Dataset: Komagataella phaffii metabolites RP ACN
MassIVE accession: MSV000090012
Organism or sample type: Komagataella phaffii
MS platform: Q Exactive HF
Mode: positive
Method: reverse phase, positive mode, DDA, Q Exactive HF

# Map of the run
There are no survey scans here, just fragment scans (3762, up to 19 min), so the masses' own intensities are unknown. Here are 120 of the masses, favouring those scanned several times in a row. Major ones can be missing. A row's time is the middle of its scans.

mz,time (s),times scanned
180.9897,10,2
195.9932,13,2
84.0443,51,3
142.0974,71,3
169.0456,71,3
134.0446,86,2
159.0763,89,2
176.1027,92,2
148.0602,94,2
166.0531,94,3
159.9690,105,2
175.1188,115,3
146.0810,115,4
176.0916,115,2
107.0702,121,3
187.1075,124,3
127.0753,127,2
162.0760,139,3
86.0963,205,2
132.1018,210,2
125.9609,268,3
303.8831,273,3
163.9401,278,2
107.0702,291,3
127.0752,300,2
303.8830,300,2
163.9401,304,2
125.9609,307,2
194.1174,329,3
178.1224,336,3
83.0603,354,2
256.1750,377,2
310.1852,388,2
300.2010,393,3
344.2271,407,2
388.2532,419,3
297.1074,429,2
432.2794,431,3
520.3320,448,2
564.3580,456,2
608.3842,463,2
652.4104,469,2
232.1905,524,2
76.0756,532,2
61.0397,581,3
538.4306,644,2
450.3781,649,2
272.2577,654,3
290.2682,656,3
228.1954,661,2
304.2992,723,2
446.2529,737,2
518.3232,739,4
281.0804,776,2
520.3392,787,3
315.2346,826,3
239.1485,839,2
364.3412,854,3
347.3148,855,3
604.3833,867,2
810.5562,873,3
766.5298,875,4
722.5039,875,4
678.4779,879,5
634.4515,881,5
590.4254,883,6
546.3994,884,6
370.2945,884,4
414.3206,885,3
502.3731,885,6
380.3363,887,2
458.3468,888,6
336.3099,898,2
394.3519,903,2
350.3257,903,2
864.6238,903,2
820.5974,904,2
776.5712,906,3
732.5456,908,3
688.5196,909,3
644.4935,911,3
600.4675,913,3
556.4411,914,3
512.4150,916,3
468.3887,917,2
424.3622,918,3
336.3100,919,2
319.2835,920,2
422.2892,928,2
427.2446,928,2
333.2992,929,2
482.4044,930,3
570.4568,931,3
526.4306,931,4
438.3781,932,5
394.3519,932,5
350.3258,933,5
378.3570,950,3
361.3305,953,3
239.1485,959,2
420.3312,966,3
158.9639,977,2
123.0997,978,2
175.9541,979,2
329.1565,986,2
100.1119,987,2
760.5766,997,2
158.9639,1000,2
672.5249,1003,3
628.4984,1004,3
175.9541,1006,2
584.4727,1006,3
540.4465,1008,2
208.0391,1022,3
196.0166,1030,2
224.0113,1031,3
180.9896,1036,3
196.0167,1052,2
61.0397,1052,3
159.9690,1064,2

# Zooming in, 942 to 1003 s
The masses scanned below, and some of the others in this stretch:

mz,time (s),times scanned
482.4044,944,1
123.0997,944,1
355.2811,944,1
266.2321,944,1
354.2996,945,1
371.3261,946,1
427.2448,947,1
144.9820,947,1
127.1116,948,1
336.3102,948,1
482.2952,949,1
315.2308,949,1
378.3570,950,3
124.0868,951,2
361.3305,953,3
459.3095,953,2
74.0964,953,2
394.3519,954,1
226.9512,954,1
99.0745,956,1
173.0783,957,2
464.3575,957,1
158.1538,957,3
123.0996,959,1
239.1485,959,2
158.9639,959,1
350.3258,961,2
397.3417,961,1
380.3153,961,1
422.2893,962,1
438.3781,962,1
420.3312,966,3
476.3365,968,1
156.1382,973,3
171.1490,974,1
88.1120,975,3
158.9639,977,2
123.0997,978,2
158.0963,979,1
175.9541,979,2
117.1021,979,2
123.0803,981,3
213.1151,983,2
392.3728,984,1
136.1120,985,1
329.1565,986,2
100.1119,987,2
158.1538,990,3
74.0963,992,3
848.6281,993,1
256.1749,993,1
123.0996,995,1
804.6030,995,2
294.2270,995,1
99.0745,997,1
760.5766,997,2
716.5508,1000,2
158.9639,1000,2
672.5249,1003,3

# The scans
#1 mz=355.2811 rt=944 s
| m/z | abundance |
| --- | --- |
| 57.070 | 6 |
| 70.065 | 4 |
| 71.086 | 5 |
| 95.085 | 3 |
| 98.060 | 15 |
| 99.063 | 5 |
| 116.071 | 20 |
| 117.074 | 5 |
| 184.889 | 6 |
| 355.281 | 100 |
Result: Small ions: 116.071 C5H10NO2+, 98.060 C5H8NO+, 95.085 C7H11+, 71.086 C5H11+, 70.065 C4H8N+, 57.070 C4H9+.

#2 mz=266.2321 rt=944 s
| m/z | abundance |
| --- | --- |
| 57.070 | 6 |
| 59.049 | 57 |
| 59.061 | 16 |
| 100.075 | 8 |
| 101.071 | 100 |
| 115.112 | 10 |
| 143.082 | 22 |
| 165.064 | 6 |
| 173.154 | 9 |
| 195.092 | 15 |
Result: Ion formula C13H32NO4+; adduct and structure open. Another ion of the same compound would help confirm this. Some main peaks are unassigned, so the spectrum may be mixed.

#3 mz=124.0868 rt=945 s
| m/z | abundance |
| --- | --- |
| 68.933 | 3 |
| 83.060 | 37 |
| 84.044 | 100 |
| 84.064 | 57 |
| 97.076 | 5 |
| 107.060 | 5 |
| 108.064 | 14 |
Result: Ion formula C6H10N3+; adduct and structure open. Some main peaks are unassigned, so the spectrum may be mixed.

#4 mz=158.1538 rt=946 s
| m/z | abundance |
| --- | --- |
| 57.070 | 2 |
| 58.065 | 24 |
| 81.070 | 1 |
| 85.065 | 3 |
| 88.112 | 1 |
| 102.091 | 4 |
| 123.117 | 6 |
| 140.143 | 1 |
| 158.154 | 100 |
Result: Tentatively 2,2,6,6-Tetramethyl-4-piperidinol, CC1(C)CC(O)CC(C)(C)N1 (C9H19NO, [M+H]+). (p = 0.63).
Peak formulas, by exact mass: 57.070: C4H9+ (C5H11NO lost); 58.065: C3H8N+ (C6H12O lost); 81.070: C6H9+; 85.065: C5H9O+ (C4H11N lost); 102.091: C5H12NO+ (C4H8 lost); 123.117: C9H15+ (H2O + NH3 lost); 158.154: C9H20NO+ precursor
Candidates for C9H19NO [M+H]+, with the chance of each: 2,2,6,6-Tetramethyl-4-piperidinol, CC1(C)CC(O)CC(C)(C)N1 63%; other 37%

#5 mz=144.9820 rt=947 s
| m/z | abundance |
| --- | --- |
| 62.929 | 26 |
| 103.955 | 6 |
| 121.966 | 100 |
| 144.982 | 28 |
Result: Reads as inorganic or metal-containing ion. (p = 0.80)

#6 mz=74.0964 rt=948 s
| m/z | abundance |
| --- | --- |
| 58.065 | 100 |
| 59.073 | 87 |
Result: Ion formula C4H12N+; adduct and structure open. (p = 1.00). Likely class: Organonitrogen compounds.
Peak formulas, by exact mass: 58.065: C3H8N+ (CH4 lost)

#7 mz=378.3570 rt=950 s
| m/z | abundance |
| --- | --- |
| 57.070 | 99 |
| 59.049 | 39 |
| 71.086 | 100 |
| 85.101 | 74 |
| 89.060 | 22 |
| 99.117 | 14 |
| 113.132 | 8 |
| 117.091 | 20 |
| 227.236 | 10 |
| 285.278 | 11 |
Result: [M+NH4]+ of C21H44O4; a weak lead is 1-[1-(1-dodecoxypropan-2-yloxy)propan-2-yloxy]propan-2-ol, CCCCCCCCCCCCOCC(C)OCC(C)OCC(C)O or something close to it. (p = 0.68). Likely class: Organooxygen compounds.
Peak formulas, by exact mass: 57.070: C4H9+; 59.049: C3H7O+; 71.086: C5H11+; 85.101: C6H13+; 99.117: C7H15+; 113.132: C8H17+; 117.091: C6H13O2+; 285.278: C18H37O2+

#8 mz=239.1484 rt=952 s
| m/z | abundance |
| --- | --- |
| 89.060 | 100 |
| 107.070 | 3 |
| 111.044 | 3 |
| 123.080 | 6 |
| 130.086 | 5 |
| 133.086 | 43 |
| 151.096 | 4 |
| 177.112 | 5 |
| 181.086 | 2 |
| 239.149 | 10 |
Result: Likely pentaethylene glycol, OCCOCCOCCOCCOCCO or a close isomer (C10H22O6, [M+H]+). (p = 0.81). Likely class: Organooxygen compounds.
Peak formulas, by exact mass: 89.060: C4H9O2+ (C6H14O4 lost); 123.080: C8H11O+; 133.086: C6H13O3+ (C4H10O3 lost); 177.112: C8H17O4+ (C2H6O2 lost); 239.149: C10H23O6+ precursor
Candidates for C10H22O6 [M+H]+, with the chance of each: pentaethylene glycol, OCCOCCOCCOCCOCCO 44%; other 56%

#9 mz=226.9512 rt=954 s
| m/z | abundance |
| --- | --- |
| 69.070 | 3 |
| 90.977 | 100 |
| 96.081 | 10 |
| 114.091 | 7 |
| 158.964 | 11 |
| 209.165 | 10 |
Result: Reads as salt cluster ion. This scan alone may not settle the call. (p = 0.95)

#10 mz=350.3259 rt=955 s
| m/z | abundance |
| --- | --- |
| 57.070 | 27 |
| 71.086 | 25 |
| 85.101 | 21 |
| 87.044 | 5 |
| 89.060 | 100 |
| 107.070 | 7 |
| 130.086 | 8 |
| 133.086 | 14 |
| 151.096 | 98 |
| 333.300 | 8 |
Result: [M+NH4]+ of C19H40O4; a weak lead is 2-[2-(2-tridecoxyethoxy)ethoxy]ethanol, CCCCCCCCCCCCCOCCOCCOCCO or something close to it. (p = 0.57). Likely class: Organooxygen compounds.
Peak formulas, by exact mass: 57.070: C4H9+; 71.086: C5H11+; 85.101: C6H13+; 87.044: C4H7O2+; 107.070: C4H11O3+; 151.096: C6H15O4+ (C13H29N lost); 333.300: C19H41O4+ (NH3 lost)

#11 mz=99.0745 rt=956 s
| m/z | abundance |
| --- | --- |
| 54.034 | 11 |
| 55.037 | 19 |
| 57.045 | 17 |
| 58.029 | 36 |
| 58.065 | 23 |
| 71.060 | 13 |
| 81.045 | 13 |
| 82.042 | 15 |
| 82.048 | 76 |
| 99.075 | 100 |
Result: Ion formula C4H8N3+; adduct and structure open. The selected precursor is its M+1 isotope peak.

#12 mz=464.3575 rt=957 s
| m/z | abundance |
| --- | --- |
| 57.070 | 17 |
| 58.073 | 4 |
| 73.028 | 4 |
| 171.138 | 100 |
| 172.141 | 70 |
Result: [M+NH4]+ of C24H46O7, probably Tetraethylene glycol di(2-ethylhexanoate), CCCCC(CC)C(=O)OCCOCCOCCOCCOC(=O)C(CC)CCCC. (p = 0.73).
Peak formulas, by exact mass: 57.070: C4H9+ (piece *CCCC); 73.028: C3H5O2+; 171.138: C10H19O2+ (piece *CCOC(=O)C(CC)CCCC)
Candidates for C24H46O7 [M+NH4]+, with the chance of each: Tetraethylene glycol di(2-ethylhexanoate), CCCCC(CC)C(=O)OCCOCCOCCOCCOC(=O)C(CC)CCCC 73%; other 27%

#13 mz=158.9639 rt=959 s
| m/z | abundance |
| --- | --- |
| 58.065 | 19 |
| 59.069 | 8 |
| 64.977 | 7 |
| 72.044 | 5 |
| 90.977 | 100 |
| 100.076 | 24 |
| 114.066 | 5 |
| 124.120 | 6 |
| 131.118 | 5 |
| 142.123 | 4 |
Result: No confident match or formula.

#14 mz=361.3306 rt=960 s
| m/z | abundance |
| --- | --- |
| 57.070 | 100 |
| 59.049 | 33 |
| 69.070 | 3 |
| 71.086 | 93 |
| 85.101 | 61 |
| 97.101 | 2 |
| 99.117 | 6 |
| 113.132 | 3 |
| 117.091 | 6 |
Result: Appears at about the same time as scan 7, and together they fit one molecule, C21H44O4, as [M+NH4]+ there and [M+H]+ here. [M+H]+ of C21H44O4; a weak lead is 1-[1-(1-dodecoxypropan-2-yloxy)propan-2-yloxy]propan-2-ol, CCCCCCCCCCCCOCC(C)OCC(C)OCC(C)O or something close to it. (p = 0.53). Likely class: Organooxygen compounds.
Peak formulas, by exact mass: 57.070: C4H9+; 59.049: C3H7O+; 71.086: C5H11+; 85.101: C6H13+; 99.117: C7H15+; 117.091: C6H13O2+

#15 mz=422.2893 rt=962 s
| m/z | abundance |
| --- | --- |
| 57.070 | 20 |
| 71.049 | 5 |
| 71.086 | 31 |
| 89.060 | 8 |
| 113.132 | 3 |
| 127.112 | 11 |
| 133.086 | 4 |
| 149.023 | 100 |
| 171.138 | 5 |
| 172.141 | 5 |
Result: Likely formula C24H36O5 ([M+NH4]+, ion C24H40NO5+). (p = 0.89). Likely class: Benzene and substituted derivatives.
Peak formulas, by exact mass: 57.070: C4H9+; 71.049: C4H7O+; 71.086: C5H11+; 127.112: C8H15O+; 149.023: C8H5O3+; 171.138: C10H19O2+

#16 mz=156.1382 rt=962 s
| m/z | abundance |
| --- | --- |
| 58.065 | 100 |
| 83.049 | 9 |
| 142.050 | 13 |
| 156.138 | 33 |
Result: [M+H]+ of C9H17NO, probably Triacetonamine, CC1(C)CC(=O)CC(C)(C)N1. (p = 0.80).
Peak formulas, by exact mass: 58.065: C3H8N+ (C6H10O lost); 83.049: C5H7O+ (C4H11N lost); 156.138: C9H18NO+ precursor
Candidates for C9H17NO [M+H]+, with the chance of each: Triacetonamine, CC1(C)CC(=O)CC(C)(C)N1 80%; other 20%

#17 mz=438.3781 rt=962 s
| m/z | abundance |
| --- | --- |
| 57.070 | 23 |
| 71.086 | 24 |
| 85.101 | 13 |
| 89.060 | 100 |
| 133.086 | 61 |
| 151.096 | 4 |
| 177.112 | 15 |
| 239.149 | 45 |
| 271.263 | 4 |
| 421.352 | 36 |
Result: Likely formula C23H48O6 ([M+NH4]+, ion C23H52NO6+). (p = 0.99). Likely class: Organooxygen compounds.
Peak formulas, by exact mass: 57.070: C4H9+; 71.086: C5H11+; 85.101: C6H13+; 151.096: C6H15O4+; 239.149: C10H23O6+ (C13H29N lost); 421.352: C23H49O6+ (NH3 lost)

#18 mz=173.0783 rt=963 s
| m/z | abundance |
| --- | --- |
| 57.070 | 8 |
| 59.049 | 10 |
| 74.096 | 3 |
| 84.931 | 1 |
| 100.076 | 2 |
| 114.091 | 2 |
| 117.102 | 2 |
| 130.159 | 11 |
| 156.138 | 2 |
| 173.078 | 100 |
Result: Ion formula probably C6H14NaO4+. This spectrum alone may not be enough to confirm it.

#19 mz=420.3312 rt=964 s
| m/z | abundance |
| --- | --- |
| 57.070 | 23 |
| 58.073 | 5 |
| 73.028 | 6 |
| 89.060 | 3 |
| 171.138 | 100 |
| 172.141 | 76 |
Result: Tentatively Triethylene glycol bis(2-ethylhexanoate), CCCCC(CC)C(=O)OCCOCCOCCOC(=O)C(CC)CCCC (C22H42O6, [M+NH4]+). (p = 0.61).
Peak formulas, by exact mass: 57.070: C4H9+; 73.028: C3H5O2+; 171.138: C10H19O2+
Candidates for C22H42O6 [M+NH4]+, with the chance of each: Triethylene glycol bis(2-ethylhexanoate), CCCCC(CC)C(=O)OCCOCCOCCOC(=O)C(CC)CCCC 61%; other 39%

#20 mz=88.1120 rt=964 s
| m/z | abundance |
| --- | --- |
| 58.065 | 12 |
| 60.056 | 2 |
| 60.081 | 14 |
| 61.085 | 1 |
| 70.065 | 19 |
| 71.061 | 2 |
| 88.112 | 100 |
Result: Likely formula C5H13N ([M+H]+, ion C5H14N+). (p = 0.86). Likely class: Organonitrogen compounds.
Peak formulas, by exact mass: 58.065: C3H8N+ (C2H6 lost); 60.081: C3H10N+ (C2H4 lost); 88.112: C5H14N+ precursor
Candidates for C5H13N [M+H]+, with the chance of each: N-ethylpropan-1-amine, CCCNCC 6%; N-ethylpropan-2-amine, CCNC(C)C 6%; Isoamylamine, CC(C)CCN 6%; Pentylamine, CCCCCN 5%; N,N-dimethylpropan-1-amine, CCCN(C)C 4%; other 73%

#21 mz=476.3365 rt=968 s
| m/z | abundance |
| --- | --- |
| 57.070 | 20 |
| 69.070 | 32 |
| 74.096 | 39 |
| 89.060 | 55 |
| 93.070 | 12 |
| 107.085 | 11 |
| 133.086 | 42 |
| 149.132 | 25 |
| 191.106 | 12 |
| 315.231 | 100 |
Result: Ion formula probably C28H46NO5+. (p = 0.61).
Peak formulas, by exact mass: 57.070: C4H9+; 69.070: C5H9+; 74.096: C4H12N+; 93.070: C7H9+; 107.085: C8H11+; 149.132: C11H17+; 191.106: C12H15O2+; 315.231: C21H31O2+ (C7H15NO3 lost)

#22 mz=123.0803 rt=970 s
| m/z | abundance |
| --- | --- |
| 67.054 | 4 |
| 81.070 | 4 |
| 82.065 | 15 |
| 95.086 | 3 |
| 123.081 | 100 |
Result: Likely formula C8H10O ([M+H]+, ion C8H11O+).

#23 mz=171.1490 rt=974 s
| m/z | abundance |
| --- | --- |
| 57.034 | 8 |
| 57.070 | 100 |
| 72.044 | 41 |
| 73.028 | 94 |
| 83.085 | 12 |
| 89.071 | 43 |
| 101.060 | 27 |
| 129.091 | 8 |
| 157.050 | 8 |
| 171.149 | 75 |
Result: [M+H]+ of C9H18N2O; a weak lead is 3-Cyclohexyl-1,1-dimethylurea, CN(C)C(=O)NC1CCCCC1 or something close to it. (p = 0.50).
Peak formulas, by exact mass: 57.034: C3H5O+ (C6H14N2 lost); 57.070: C4H9+ (C5H10N2O lost); 72.044: C3H6NO+ (C6H13N lost); 83.085: C6H11+ (C3H8N2O lost); 89.071: C3H9N2O+ (C6H10 lost); 171.149: C9H19N2O+ precursor
Candidates for C9H18N2O [M+H]+, with the chance of each: 3-Cyclohexyl-1,1-dimethylurea, CN(C)C(=O)NC1CCCCC1 27%; N,N,4,4,6-pentamethyl-5,6-dihydro-1,3-oxazin-2-amine, CC1CC(C)(C)N=C(N(C)C)O1 5%; other 68%

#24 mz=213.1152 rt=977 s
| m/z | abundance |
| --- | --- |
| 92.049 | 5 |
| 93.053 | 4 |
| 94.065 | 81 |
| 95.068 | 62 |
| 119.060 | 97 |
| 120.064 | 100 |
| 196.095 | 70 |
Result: Small ions: 119.060 C7H7N2+, 94.065 C6H8N+, 92.049 C6H6N+.

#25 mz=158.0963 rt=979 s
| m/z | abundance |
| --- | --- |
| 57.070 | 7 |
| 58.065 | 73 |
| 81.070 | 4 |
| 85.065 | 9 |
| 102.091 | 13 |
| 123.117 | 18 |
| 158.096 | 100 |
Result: Ion formula probably C11H12N+. (p = 0.81).
Peak formulas, by exact mass: 58.065: C3H8N+ (C8H4 lost); 81.070: C6H9+ (C5H3N lost); 158.096: C11H12N+ precursor

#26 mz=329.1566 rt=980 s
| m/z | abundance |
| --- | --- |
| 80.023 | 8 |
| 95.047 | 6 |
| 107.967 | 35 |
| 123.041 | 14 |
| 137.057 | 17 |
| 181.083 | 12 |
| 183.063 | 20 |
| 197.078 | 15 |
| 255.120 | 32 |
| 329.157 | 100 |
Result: No annotation.

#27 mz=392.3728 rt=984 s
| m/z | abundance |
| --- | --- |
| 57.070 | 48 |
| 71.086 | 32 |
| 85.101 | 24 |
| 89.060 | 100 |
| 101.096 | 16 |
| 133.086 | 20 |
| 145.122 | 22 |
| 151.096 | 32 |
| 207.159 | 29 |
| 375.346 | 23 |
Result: [M+NH4]+ of C22H46O4; a weak lead is 1-[2-[2-(2-butoxyethoxy)ethoxy]ethoxy]dodecane, CCCCCCCCCCCCOCCOCCOCCOCCCC or something close to it. (p = 0.52). Likely class: Organooxygen compounds.
Peak formulas, by exact mass: 57.070: C4H9+; 71.086: C5H11+; 85.101: C6H13+; 101.096: C6H13O+; 145.122: C8H17O2+; 151.096: C6H15O4+; 207.159: C10H23O4+ (C12H27N lost); 375.346: C22H47O4+ (NH3 lost)
Candidates for C22H46O4 [M+NH4]+, with the chance of each: 1-[2-[2-(2-butoxyethoxy)ethoxy]ethoxy]dodecane, CCCCCCCCCCCCOCCOCCOCCOCCCC 38%; other 62%

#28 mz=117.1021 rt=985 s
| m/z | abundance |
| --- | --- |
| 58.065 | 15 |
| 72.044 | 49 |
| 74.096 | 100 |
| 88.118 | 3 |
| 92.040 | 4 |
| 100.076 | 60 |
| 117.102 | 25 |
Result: [M+H]+ of C5H12N2O, probably 1,1-diethylurea, CCN(CC)C(N)=O. (p = 0.75). Likely class: Organic carbonic acids and derivatives.
Peak formulas, by exact mass: 58.065: C3H8N+ (C2H5NO lost); 72.044: C3H6NO+ (C2H7N lost); 74.096: C4H12N+ (HNCO lost); 100.076: C5H10NO+ (NH3 lost); 117.102: C5H13N2O+ precursor
Candidates for C5H12N2O [M+H]+, with the chance of each: 1,1-diethylurea, CCN(CC)C(N)=O 75%; other 25%

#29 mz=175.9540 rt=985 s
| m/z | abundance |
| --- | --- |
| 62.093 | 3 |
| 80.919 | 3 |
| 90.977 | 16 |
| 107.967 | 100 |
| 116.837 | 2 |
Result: Reads as inorganic or metal-containing ion. (p = 0.65)

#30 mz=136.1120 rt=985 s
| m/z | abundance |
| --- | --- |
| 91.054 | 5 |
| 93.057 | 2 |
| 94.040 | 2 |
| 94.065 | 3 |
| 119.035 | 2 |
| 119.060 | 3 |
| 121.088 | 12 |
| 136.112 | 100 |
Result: Ion formula C9H14N+; adduct and structure open. (p = 1.00).
Peak formulas, by exact mass: 91.054: C7H7+ (C2H7N lost); 93.057: C6H7N+•; 94.065: C6H8N+ (C3H6 lost); 121.088: C8H11N+•; 136.112: C9H14N+ precursor

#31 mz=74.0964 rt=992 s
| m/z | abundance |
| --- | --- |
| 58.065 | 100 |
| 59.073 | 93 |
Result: Ion formula C4H12N+; adduct and structure open. (p = 1.00). Likely class: Organonitrogen compounds.
Peak formulas, by exact mass: 58.065: C3H8N+ (CH4 lost)

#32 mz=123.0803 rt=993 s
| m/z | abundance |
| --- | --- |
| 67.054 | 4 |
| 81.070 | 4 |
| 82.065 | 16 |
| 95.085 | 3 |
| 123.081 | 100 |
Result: Likely formula C8H10O ([M+H]+, ion C8H11O+).

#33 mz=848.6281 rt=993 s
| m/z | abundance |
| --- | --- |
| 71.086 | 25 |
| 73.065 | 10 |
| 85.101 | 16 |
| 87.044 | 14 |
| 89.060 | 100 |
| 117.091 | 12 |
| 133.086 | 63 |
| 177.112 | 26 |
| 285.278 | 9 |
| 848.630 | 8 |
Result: Likely formula C42H86O15 ([M+NH4]+, ion C42H90NO15+). (p = 0.94). Likely class: Organooxygen compounds.
Peak formulas, by exact mass: 71.086: C5H11+; 73.065: C4H9O+; 85.101: C6H13+; 87.044: C4H7O2+; 89.060: C4H9O2+; 117.091: C6H13O2+; 133.086: C6H13O3+; 177.112: C8H17O4+; 285.278: C18H37O2+; 848.630: C42H90NO15+ precursor

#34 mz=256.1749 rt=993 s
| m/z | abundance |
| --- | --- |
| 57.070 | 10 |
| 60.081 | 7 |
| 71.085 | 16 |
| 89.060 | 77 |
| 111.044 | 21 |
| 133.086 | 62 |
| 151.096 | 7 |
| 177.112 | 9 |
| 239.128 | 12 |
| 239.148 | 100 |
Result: Likely pentaethylene glycol, OCCOCCOCCOCCOCCO or a close isomer (C10H22O6, [M+NH4]+). (p = 0.72). Likely class: Organooxygen compounds.
Peak formulas, by exact mass: 57.070: C4H9+; 71.085: C5H11+; 89.060: C4H9O2+; 111.044: C6H7O2+; 133.086: C6H13O3+; 151.096: C6H15O4+ (C4H11NO2 lost); 177.112: C8H17O4+; 239.148: C10H23O6+ (NH3 lost)
Candidates for C10H22O6 [M+NH4]+, with the chance of each: pentaethylene glycol, OCCOCCOCCOCCOCCO 44%; other 56%

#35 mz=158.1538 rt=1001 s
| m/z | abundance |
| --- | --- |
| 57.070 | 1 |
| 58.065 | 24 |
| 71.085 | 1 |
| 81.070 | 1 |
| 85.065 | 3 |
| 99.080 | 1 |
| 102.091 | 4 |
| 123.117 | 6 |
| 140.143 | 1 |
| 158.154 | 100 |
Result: Tentatively 2,2,6,6-Tetramethyl-4-piperidinol, CC1(C)CC(O)CC(C)(C)N1 (C9H19NO, [M+H]+). (p = 0.63).
Peak formulas, by exact mass: 57.070: C4H9+ (C5H11NO lost); 58.065: C3H8N+ (C6H12O lost); 81.070: C6H9+; 85.065: C5H9O+ (C4H11N lost); 102.091: C5H12NO+ (C4H8 lost); 123.117: C9H15+ (H2O + NH3 lost); 158.154: C9H20NO+ precursor
Candidates for C9H19NO [M+H]+, with the chance of each: 2,2,6,6-Tetramethyl-4-piperidinol, CC1(C)CC(O)CC(C)(C)N1 63%; other 37%

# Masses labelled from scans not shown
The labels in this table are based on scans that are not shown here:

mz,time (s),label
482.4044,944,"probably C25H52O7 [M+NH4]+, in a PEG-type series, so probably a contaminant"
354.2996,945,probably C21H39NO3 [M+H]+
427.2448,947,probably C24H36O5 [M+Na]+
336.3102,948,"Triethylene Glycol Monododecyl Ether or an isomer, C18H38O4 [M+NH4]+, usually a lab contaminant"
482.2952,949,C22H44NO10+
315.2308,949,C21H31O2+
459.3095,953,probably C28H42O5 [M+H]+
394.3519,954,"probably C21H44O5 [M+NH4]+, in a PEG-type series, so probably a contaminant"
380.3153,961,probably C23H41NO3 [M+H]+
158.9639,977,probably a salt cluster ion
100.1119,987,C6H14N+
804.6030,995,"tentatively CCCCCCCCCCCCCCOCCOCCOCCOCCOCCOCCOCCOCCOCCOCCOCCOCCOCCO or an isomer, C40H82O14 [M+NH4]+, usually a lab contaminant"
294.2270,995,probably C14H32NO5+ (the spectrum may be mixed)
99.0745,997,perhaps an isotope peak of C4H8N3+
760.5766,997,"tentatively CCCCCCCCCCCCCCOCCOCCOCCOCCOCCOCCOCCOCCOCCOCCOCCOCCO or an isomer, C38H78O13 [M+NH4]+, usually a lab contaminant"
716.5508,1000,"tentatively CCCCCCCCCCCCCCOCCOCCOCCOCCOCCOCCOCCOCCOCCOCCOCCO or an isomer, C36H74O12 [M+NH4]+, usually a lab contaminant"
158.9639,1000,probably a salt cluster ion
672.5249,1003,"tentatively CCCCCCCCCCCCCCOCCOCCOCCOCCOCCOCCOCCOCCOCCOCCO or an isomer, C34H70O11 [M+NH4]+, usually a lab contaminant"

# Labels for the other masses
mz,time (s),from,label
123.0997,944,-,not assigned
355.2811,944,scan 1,not assigned
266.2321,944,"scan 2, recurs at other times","probably C13H32NO4+ (the spectrum may be mixed) (perhaps background, or a peak's tail)"
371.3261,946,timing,probably [M+NH4]+ of the molecule that gives 354.2996 (C21H39NO3)
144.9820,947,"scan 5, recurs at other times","probably an inorganic or metal-containing ion (perhaps background, or a peak's tail)"
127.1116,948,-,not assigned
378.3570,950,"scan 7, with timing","probably [M+NH4]+ of the molecule that gives 361.3305 (C21H44O4), usually a lab contaminant"
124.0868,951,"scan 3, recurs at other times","probably C6H10N3+ (the spectrum may be mixed) (perhaps background, or a peak's tail)"
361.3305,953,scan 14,"tentatively 1-[1-(1-dodecoxypropan-2-yloxy)propan-2-yloxy]propan-2-ol or an isomer, C21H44O4 [M+H]+, usually a lab contaminant"
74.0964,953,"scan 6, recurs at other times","C4H12N+ (perhaps background, or a peak's tail)"
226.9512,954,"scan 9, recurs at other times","probably a salt cluster ion (perhaps background, or a peak's tail)"
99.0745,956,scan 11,perhaps an isotope peak of C4H8N3+
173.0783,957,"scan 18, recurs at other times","tentatively C6H14NaO4+ (perhaps background, or a peak's tail)"
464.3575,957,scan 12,"likely Tetraethylene glycol di(2-ethylhexanoate), C24H46O7 [M+NH4]+, usually a lab contaminant"
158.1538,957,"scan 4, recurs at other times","tentatively 2,2,6,6-Tetramethyl-4-piperidinol, C9H19NO [M+H]+, usually a lab contaminant (perhaps background, or a peak's tail)"
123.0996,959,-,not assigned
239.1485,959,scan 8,"likely pentaethylene glycol or an isomer, C10H22O6 [M+H]+, usually a lab contaminant"
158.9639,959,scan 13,not assigned
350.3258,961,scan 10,"tentatively 2-[2-(2-tridecoxyethoxy)ethoxy]ethanol or an isomer, C19H40O4 [M+NH4]+, usually a lab contaminant"
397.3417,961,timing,probably [M+NH4]+ of the molecule that gives 380.3153 (C23H41NO3)
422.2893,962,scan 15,probably C24H36O5 [M+NH4]+
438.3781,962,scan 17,"probably C23H48O6 [M+NH4]+, in a PEG-type series, so probably a contaminant"
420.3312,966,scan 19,"tentatively Triethylene glycol bis(2-ethylhexanoate), C22H42O6 [M+NH4]+, usually a lab contaminant"
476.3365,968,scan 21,tentatively C28H46NO5+
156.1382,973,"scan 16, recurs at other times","likely Triacetonamine, C9H17NO [M+H]+, usually a lab contaminant (perhaps background, or a peak's tail)"
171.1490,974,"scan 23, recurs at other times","tentatively 3-Cyclohexyl-1,1-dimethylurea or an isomer, C9H18N2O [M+H]+ (perhaps background, or a peak's tail)"
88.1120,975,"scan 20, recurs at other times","probably C5H13N [M+H]+ (perhaps background, or a peak's tail)"
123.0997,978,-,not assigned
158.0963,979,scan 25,tentatively C11H12N+
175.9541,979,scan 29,probably an inorganic or metal-containing ion
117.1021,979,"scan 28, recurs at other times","likely 1,1-diethylurea, C5H12N2O [M+H]+, usually a lab contaminant (perhaps background, or a peak's tail)"
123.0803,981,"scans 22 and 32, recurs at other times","probably C8H10O [M+H]+ (perhaps background, or a peak's tail)"
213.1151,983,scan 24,not assigned
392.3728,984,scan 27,"tentatively 1-[2-[2-(2-butoxyethoxy)ethoxy]ethoxy]dodecane or an isomer, C22H46O4 [M+NH4]+, usually a lab contaminant"
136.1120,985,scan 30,C9H14N+
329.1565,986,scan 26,not assigned
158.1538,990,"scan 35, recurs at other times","tentatively 2,2,6,6-Tetramethyl-4-piperidinol, C9H19NO [M+H]+, usually a lab contaminant (perhaps background, or a peak's tail)"
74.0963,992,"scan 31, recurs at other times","C4H12N+ (perhaps background, or a peak's tail)"
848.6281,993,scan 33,"probably C42H86O15 [M+NH4]+, in a PEG-type series, so probably a contaminant"
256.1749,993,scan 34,"likely pentaethylene glycol or an isomer, C10H22O6 [M+NH4]+, usually a lab contaminant"
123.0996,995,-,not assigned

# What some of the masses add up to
- At 945 s, 2 masses probably come from one molecule, C21H39NO3: 354.2996 [M+H]+ and 371.3261 [M+NH4]+.
- At 953 s, 2 masses probably come from one molecule, tentatively 1-[1-(1-dodecoxypropan-2-yloxy)propan-2-yloxy]propan-2-ol or an isomer (C21H44O4), usually a lab contaminant: 361.3305 [M+H]+ and 378.3570 [M+NH4]+.
- At 961 s, 2 masses probably come from one molecule, C23H41NO3: 380.3153 [M+H]+ and 397.3417 [M+NH4]+.